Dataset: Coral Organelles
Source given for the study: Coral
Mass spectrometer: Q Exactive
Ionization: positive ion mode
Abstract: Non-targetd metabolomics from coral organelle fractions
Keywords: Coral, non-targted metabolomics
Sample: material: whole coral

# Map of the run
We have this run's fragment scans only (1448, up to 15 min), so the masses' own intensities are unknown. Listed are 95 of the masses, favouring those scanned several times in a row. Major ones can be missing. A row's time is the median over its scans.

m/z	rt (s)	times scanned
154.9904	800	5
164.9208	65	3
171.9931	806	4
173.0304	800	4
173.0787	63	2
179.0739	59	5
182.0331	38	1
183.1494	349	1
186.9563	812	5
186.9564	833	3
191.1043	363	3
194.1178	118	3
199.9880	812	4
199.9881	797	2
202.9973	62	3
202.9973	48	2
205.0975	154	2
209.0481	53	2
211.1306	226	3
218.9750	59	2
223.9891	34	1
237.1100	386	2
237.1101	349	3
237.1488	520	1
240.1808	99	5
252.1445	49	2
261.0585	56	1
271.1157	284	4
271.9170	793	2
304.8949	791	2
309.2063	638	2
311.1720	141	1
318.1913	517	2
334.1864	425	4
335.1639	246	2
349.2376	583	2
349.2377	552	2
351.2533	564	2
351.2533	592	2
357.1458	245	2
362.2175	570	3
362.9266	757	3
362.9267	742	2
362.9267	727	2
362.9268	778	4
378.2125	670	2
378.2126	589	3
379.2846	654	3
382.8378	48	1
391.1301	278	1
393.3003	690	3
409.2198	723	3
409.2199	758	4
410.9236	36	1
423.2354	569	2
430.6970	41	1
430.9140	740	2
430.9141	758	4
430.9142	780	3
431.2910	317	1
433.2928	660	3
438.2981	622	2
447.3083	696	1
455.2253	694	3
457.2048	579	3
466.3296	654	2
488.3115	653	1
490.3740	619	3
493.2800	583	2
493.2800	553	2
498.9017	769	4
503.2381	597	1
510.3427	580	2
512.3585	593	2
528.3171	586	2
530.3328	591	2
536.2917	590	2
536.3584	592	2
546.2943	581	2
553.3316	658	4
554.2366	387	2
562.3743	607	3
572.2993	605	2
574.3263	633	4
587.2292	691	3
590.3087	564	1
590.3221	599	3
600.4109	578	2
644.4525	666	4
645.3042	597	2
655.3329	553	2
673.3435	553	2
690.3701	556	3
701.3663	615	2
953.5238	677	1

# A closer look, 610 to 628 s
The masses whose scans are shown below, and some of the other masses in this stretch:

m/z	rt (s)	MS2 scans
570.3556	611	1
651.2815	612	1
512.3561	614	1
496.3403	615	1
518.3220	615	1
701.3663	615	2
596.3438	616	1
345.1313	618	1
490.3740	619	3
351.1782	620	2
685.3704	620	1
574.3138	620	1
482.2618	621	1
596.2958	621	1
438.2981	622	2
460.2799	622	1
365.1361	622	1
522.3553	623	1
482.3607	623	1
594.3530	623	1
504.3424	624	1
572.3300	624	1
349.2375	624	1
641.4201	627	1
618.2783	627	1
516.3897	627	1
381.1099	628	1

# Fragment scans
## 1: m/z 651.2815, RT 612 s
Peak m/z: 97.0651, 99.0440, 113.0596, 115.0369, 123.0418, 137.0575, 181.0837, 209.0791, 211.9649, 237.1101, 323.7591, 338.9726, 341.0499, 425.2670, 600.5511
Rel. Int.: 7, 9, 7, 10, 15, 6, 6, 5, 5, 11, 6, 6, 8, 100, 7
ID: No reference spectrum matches. No formula scored well. Small ions: 113.0596 C6H9O2+, 99.0440 C5H7O2+, 97.0651 C6H9O+.

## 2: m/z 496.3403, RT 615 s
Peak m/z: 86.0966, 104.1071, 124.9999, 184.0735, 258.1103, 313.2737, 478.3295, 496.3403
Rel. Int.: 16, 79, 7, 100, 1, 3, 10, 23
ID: [M+H]+ of LPC 16:0, C24H50NO7P (rule-based lipid annotation).
Peaks: 496.3403 C24H51NO7P+ precursor; 478.3295 C24H49NO6P+ loss of H2O; 184.0735 C5H15NO4P+; 124.9999 C2H6O4P+; 104.1071 C5H14NO+; 86.0966 C5H12N+

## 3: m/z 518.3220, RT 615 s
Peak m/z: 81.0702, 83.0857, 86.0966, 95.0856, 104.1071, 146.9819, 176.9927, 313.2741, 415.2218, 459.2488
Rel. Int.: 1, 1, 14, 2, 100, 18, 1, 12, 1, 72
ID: Elutes with scan 2, and the two masses fit one molecule, C24H50NO7P, as [M+H]+ there and [M+Na]+ here. LPC 16:0, C24H50NO7P, [M+Na]+ (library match). Belongs to lysophosphatidylcholine.
Peaks: 459.2488 C21H41NaO7P+ loss of C3H9N; 415.2218 C19H37NaO6P+; 313.2741 C19H37O3+; 176.9927 C3H7NaO5P+; 146.9819 C2H5NaO4P+; 104.1071 C5H14NO+; 95.0856 C7H11+; 86.0966 C5H12N+; 83.0857 C6H11+; 81.0702 C6H9+

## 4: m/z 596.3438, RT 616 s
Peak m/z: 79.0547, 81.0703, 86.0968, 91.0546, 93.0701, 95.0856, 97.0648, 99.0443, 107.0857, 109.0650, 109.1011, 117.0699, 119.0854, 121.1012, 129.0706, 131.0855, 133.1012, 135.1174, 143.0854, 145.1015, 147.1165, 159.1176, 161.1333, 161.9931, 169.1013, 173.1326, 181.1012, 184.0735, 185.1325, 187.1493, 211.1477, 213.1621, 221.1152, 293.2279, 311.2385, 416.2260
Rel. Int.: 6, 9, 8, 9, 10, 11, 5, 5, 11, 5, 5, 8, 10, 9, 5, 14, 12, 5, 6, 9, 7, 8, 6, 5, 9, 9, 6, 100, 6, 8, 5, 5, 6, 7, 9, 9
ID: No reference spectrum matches. No formula scored well. Small ions: 173.1326 C13H17+, 169.1013 C13H13+, 145.1015 C11H13+, 143.0854 C11H11+, 135.1174 C10H15+, 133.1012 C10H13+, 131.0855 C10H11+, 121.1012 C9H13+, 119.0854 C9H11+, 117.0699 C9H9+, 109.1011 C8H13+, 109.0650 C7H9O+, 107.0857 C8H11+, 97.0648 C6H9O+, 95.0856 C7H11+, 93.0701 C7H9+, 91.0546 C7H7+, 86.0968 C5H12N+, 81.0703 C6H9+, 79.0547 C6H7+.

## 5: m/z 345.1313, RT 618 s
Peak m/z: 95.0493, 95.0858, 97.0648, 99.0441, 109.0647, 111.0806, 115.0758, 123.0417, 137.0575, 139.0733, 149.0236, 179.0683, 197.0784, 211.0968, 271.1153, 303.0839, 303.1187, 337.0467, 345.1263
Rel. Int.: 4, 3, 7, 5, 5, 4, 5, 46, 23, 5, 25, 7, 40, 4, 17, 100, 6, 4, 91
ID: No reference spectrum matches. Ranked ion formulas (unconfirmed): C17H22NaO6+ 0.38. Losses from the precursor: C3H6 to 303.0839. Small ions: 115.0758 C6H11O2+, 109.0647 C7H9O+, 97.0648 C6H9O+.

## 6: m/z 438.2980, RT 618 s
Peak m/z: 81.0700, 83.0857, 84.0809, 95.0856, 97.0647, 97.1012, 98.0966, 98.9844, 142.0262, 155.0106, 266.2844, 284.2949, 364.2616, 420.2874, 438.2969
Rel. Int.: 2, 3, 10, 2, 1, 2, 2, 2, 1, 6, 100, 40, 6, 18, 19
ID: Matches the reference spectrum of LPE O-16:1: C21H44NO6P, ion [M+H]+.
Peaks: 438.2969 C21H45NO6P+ precursor; 420.2874 C21H43NO5P+ loss of H2O; 364.2616 C18H39NO4P+ loss of C3H6O2; 284.2949 C18H38NO+; 266.2844 C18H36N+; 155.0106 C3H8O5P+; 142.0262 C2H9NO4P+; 98.9844 H4O4P+; 98.0966 C6H12N+; 97.1012 C7H13+; 95.0856 C7H11+; 84.0809 C5H10N+; 83.0857 C6H11+; 81.0700 C6H9+

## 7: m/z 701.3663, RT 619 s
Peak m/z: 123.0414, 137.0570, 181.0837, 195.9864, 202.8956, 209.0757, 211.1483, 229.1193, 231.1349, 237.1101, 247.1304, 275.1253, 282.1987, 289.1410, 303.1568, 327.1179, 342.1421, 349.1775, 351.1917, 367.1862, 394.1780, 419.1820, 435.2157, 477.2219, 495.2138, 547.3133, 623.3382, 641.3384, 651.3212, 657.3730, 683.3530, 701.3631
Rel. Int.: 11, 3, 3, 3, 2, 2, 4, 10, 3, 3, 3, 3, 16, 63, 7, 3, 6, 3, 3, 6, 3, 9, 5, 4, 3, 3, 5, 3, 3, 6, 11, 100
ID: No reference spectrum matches. No formula scored well.

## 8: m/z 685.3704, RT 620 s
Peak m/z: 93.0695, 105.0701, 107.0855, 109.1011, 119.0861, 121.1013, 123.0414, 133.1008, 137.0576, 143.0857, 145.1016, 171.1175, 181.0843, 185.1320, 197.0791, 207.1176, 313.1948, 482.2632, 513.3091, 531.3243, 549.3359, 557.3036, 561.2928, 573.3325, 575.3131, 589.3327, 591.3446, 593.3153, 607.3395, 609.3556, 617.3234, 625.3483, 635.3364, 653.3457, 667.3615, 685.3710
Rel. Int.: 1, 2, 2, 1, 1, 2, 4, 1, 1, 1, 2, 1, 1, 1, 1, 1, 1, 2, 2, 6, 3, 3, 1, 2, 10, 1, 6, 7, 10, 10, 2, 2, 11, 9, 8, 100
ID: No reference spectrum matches. No formula scored well. Losses from the precursor: CH4O to 653.3457, C2H4O2 to 625.3483. Small ions: 145.1016 C11H13+, 143.0857 C11H11+, 121.1013 C9H13+, 119.0861 C9H11+, 109.1011 C8H13+, 107.0855 C8H11+, 105.0701 C8H9+, 93.0695 C7H9+.

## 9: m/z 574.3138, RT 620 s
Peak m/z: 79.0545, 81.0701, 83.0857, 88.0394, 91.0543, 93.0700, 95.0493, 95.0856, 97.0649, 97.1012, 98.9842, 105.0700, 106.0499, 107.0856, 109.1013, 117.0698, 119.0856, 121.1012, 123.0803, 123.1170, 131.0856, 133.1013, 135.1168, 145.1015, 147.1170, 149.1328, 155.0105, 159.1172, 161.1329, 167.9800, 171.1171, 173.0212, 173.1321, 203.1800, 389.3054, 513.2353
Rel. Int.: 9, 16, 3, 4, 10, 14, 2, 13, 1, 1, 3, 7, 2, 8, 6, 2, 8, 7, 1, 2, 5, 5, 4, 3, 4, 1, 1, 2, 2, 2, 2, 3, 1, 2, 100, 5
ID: The ion is C28H49NO9P+. Confidence 0.99.
Peaks: 389.3054 C25H41O3+; 135.1168 C10H15+; 133.1013 C10H13+; 131.0856 C10H11+; 121.1012 C9H13+; 119.0856 C9H11+; 109.1013 C8H13+; 107.0856 C8H11+; 105.0700 C8H9+; 95.0856 C7H11+; 93.0700 C7H9+; 91.0543 C7H7+; 88.0394 C3H6NO2+; 81.0701 C6H9+; 79.0545 C6H7+

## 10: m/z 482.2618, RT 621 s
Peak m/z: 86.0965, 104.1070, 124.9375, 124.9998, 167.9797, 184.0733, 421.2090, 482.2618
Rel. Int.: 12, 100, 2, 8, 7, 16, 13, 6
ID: Appears at about the same time as scan 6, and together they fit one molecule, C21H44NO6P, as [M+H]+ there and [M+2Na-H]+ here. Without that clue: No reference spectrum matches. No formula scored well. Small ions: 104.1070 C5H14NO+, 86.0965 C5H12N+. Possible markers: 104.1070 (choline).

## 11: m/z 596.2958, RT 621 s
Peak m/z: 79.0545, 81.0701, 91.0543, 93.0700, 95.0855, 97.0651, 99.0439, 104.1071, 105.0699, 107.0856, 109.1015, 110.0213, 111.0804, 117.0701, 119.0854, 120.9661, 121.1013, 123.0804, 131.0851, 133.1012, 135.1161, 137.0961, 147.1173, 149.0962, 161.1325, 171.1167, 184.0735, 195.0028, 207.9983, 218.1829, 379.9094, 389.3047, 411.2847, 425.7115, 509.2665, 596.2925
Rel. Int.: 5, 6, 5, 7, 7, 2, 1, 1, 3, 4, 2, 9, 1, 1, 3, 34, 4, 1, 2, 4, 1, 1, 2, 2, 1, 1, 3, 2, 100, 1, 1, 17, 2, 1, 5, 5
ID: Tentatively the lipid LPS 22:4 (C28H48NO9P, [M+Na]+). Confidence 0.58.
Peaks: 596.2925 C28H48NNaO9P+ precursor; 509.2665 C27H42O7P+; 389.3047 C25H41O3+; 207.9983 C3H8NNaO6P+; 110.0213 C3H5NNaO2+; 95.0855 C7H11+; 93.0700 C7H9+; 91.0543 C7H7+; 81.0701 C6H9+; 79.0545 C6H7+

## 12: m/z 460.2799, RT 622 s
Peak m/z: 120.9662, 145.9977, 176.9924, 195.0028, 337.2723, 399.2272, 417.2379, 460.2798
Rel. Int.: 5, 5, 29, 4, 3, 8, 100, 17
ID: Appears at about the same time as scan 6, and the two masses fit one molecule, C21H44NO6P, as [M+H]+ there and [M+Na]+ here. Tentatively the lipid LPE O-16:1 (C21H44NO6P, [M+Na]+). Confidence 0.54.
Peaks: 460.2798 C21H44NNaO6P+ precursor; 417.2379 C19H39NaO6P+ loss of C2H5N; 399.2272 C19H37NaO5P+ loss of C2H7NO; 195.0028 C3H9NaO6P+; 176.9924 C3H7NaO5P+; 145.9977 C2H6NNaO3P+

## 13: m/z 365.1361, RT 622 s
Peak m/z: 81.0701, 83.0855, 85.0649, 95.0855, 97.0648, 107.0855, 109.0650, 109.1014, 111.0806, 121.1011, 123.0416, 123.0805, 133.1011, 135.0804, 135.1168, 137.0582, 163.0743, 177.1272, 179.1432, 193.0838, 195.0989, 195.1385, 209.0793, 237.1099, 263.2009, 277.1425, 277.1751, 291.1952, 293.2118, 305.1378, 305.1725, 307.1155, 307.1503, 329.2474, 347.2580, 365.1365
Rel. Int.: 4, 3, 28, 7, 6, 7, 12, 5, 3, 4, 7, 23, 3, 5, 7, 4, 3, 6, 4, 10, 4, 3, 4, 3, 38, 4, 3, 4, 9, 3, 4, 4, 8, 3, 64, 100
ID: Ion formula probably C20H22NaO5+. This scan alone may not settle the call.

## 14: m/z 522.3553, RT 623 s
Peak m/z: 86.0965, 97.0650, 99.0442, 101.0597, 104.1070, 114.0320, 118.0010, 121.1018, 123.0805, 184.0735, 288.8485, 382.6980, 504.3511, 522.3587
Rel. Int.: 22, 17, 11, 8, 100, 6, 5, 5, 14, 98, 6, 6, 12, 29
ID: Fragments are those of a lysophosphatidylcholine. Mass fits LPC 18:1, C26H52NO7P, as [M+H]+.
Peaks: 522.3587 C26H53NO7P+ precursor; 184.0735 C5H15NO4P+; 123.0805 C8H11O+; 121.1018 C9H13+; 114.0320 CH9NO3P+; 104.1070 C5H14NO+; 101.0597 C5H9O2+; 99.0442 C5H7O2+; 97.0650 C6H9O+; 86.0965 C5H12N+

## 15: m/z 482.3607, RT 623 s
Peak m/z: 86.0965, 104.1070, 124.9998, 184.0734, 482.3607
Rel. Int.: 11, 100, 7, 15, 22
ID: Probably LPC O-16:0, C24H52NO6P, as [M+H]+. Confidence 0.84.
Peaks: 482.3607 C24H53NO6P+ precursor; 184.0734 C5H15NO4P+; 124.9998 C2H6O4P+; 104.1070 C5H14NO+; 86.0965 C5H12N+

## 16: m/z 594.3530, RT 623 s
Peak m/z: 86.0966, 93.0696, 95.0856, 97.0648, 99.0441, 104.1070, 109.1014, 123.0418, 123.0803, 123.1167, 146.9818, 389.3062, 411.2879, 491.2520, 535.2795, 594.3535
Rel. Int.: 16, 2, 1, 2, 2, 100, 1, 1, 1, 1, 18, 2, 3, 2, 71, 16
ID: Tentatively the lipid LPC 22:4 (C30H54NO7P, [M+Na]+). Confidence 0.62.
Peaks: 594.3535 C30H54NNaO7P+ precursor; 535.2795 C27H45NaO7P+ loss of C3H9N; 146.9818 C2H5NaO4P+; 104.1070 C5H14NO+; 86.0966 C5H12N+

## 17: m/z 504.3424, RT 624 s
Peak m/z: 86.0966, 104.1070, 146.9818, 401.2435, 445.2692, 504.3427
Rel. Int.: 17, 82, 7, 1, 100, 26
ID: Appears at about the same time as scan 15, and together they fit one molecule, C24H52NO6P, as [M+H]+ there and [M+Na]+ here. Tentatively the lipid LPC O-16:0 (C24H52NO6P, [M+Na]+). Confidence 0.64.
Peaks: 504.3427 C24H52NNaO6P+ precursor; 445.2692 C21H43NaO6P+ loss of C3H9N; 146.9818 C2H5NaO4P+; 104.1070 C5H14NO+; 86.0966 C5H12N+

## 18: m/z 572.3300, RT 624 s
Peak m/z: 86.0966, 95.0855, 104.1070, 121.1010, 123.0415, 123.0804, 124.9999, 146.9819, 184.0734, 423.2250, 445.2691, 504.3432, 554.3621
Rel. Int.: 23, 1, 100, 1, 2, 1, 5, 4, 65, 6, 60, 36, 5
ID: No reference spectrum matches. No formula scored well. Small ions: 104.1070 C5H14NO+, 86.0966 C5H12N+. Possible markers: 104.1070 (choline).

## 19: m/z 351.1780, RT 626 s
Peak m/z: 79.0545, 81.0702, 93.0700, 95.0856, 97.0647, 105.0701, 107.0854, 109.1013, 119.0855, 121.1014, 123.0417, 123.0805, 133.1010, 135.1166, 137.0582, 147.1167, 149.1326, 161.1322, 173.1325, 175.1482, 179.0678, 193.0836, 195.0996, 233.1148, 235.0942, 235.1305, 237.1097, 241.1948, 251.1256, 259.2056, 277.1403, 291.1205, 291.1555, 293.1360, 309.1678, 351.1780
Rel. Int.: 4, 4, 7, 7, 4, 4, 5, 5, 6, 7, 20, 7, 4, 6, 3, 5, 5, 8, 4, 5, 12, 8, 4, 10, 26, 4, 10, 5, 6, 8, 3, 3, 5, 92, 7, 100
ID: C17H28NaO6+; most likely C17H28O6 as [M+Na]+. No structure assigned. Confidence 0.78.
Peaks: 351.1780 C17H28NaO6+ precursor; 309.1678 C15H26NaO5+ loss of C2H2O; 293.1360 C14H22NaO5+ loss of C3H6O; 251.1256 C12H20NaO4+; 237.1097 C11H18NaO4+; 235.1305 C12H20NaO3+; 235.0942 C11H16NaO4+; 233.1148 C12H18NaO3+; 195.0996 C9H16NaO3+; 193.0836 C9H14NaO3+; 179.0678 C8H12NaO3+; 175.1482 C13H19+; 173.1325 C13H17+; 161.1322 C12H17+; 149.1326 C11H17+; 147.1167 C11H15+; 135.1166 C10H15+; 133.1010 C10H13+; 123.0805 C8H11O+; 121.1014 C9H13+; 119.0855 C9H11+; 109.1013 C8H13+; 107.0854 C8H11+; 105.0701 C8H9+; 95.0856 C7H11+; 93.0700 C7H9+; 79.0545 C6H7+

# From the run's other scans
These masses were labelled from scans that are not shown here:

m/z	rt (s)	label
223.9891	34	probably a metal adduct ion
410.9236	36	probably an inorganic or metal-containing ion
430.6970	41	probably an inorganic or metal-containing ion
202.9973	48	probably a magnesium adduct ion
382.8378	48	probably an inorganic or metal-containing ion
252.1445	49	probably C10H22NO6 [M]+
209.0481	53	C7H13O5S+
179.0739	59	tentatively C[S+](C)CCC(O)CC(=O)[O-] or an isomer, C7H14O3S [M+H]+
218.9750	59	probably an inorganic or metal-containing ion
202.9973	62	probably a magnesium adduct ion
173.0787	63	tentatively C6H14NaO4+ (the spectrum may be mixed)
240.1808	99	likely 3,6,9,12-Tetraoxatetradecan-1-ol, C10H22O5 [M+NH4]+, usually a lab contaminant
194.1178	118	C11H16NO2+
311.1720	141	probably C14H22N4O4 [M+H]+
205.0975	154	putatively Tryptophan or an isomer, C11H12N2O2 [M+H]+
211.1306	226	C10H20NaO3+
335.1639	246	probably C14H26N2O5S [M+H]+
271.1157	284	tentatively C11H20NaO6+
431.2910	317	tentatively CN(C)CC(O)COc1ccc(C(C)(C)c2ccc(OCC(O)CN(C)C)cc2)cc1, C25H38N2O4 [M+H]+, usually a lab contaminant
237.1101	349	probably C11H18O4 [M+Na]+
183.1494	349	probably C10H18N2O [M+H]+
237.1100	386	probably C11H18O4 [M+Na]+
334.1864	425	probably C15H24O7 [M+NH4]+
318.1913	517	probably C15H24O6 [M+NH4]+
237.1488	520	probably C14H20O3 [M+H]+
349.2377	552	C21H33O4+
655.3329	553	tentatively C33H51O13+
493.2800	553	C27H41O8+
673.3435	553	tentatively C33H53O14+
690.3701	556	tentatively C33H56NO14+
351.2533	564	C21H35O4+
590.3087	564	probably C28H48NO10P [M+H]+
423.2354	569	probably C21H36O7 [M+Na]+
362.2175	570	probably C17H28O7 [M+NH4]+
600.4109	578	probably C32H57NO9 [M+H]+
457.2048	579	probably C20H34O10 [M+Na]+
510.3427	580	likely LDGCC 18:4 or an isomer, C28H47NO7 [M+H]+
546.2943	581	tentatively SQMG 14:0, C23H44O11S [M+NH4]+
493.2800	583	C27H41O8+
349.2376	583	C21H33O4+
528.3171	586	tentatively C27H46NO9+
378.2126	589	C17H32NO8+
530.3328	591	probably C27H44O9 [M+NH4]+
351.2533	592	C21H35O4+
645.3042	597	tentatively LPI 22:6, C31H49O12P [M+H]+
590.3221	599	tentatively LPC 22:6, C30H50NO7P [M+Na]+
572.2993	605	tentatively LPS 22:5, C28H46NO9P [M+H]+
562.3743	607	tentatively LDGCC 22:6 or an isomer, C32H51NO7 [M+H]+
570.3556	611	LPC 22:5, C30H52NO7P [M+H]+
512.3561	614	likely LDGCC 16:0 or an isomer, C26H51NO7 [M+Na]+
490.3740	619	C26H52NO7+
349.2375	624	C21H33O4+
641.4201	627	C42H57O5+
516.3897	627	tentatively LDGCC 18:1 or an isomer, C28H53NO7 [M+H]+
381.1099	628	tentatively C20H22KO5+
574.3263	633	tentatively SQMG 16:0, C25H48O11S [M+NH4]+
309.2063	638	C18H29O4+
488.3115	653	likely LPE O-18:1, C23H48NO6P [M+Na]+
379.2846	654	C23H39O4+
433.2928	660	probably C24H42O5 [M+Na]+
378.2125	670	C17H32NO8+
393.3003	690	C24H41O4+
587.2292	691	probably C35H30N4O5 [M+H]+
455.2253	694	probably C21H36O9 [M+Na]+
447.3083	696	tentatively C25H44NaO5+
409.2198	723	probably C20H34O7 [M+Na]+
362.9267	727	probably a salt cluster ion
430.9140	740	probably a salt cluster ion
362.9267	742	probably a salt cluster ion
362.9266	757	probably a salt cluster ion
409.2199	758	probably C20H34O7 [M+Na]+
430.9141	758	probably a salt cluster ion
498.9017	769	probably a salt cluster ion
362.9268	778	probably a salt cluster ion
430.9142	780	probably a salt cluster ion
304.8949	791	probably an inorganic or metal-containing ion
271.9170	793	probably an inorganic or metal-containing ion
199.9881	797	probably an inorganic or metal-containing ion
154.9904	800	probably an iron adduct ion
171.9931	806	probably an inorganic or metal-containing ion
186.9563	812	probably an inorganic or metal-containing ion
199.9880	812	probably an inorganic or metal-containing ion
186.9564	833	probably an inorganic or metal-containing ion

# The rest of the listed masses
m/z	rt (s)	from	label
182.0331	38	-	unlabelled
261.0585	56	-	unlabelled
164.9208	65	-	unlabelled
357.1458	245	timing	probably [M+Na]+ of the molecule that gives 335.1639 (C14H26N2O5S)
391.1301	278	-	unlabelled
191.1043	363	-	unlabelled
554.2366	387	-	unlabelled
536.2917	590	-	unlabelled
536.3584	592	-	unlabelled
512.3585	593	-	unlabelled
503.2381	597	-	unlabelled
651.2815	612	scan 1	unlabelled
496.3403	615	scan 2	LPC 16:0, C24H50NO7P [M+H]+
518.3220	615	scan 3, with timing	probably [M+Na]+ of the molecule that gives 496.3403 (LPC 16:0)
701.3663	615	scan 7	unlabelled
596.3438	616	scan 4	unlabelled
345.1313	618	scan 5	unlabelled
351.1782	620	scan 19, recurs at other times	probably C17H28O6 [M+Na]+ (perhaps background, or a peak's tail)
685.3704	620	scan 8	unlabelled
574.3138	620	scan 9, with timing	probably [M+H]+ of the molecule that gives 596.2958 (tentatively LPS 22:4)
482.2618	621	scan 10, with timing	probably [M+2Na-H]+ of the molecule that gives 438.2981 (putatively LPE O-16:1)
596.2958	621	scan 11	tentatively LPS 22:4, C28H48NO9P [M+Na]+
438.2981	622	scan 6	putatively LPE O-16:1, C21H44NO6P [M+H]+
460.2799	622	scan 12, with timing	probably [M+Na]+ of the molecule that gives 438.2981 (putatively LPE O-16:1)
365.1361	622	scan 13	tentatively C20H22NaO5+
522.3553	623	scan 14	LPC 18:1, C26H52NO7P [M+H]+
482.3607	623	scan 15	likely LPC O-16:0, C24H52NO6P [M+H]+
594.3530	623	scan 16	tentatively LPC 22:4, C30H54NO7P [M+Na]+
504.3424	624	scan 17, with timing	probably [M+Na]+ of the molecule that gives 482.3607 (likely LPC O-16:0)
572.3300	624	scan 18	unlabelled
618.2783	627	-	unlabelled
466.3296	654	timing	probably [M+H]+ of the molecule that gives 488.3115 (likely LPE O-18:1)
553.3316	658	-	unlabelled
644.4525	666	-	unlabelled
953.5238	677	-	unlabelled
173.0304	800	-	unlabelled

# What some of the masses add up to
- At 246 s, 2 masses probably come from one molecule, C14H26N2O5S: 335.1639 [M+H]+ and 357.1458 [M+Na]+.
- At 615 s, 2 masses probably come from one molecule, LPC 16:0 (C24H50NO7P): 496.3403 [M+H]+ and 518.3220 [M+Na]+.
- At 621 s, 2 masses probably come from one molecule, tentatively LPS 22:4 (C28H48NO9P): 596.2958 [M+Na]+ and 574.3138 [M+H]+.
- At 622 s, 3 masses probably come from one molecule, putatively LPE O-16:1 (C21H44NO6P): 438.2981 [M+H]+, 460.2799 [M+Na]+ and 482.2618 [M+2Na-H]+.
- At 623 s, 2 masses probably come from one molecule, likely LPC O-16:0 (C24H52NO6P): 482.3607 [M+H]+ and 504.3424 [M+Na]+.
- At 653 s, 2 masses probably come from one molecule, likely LPE O-18:1 (C23H48NO6P): 488.3115 [M+Na]+ and 466.3296 [M+H]+.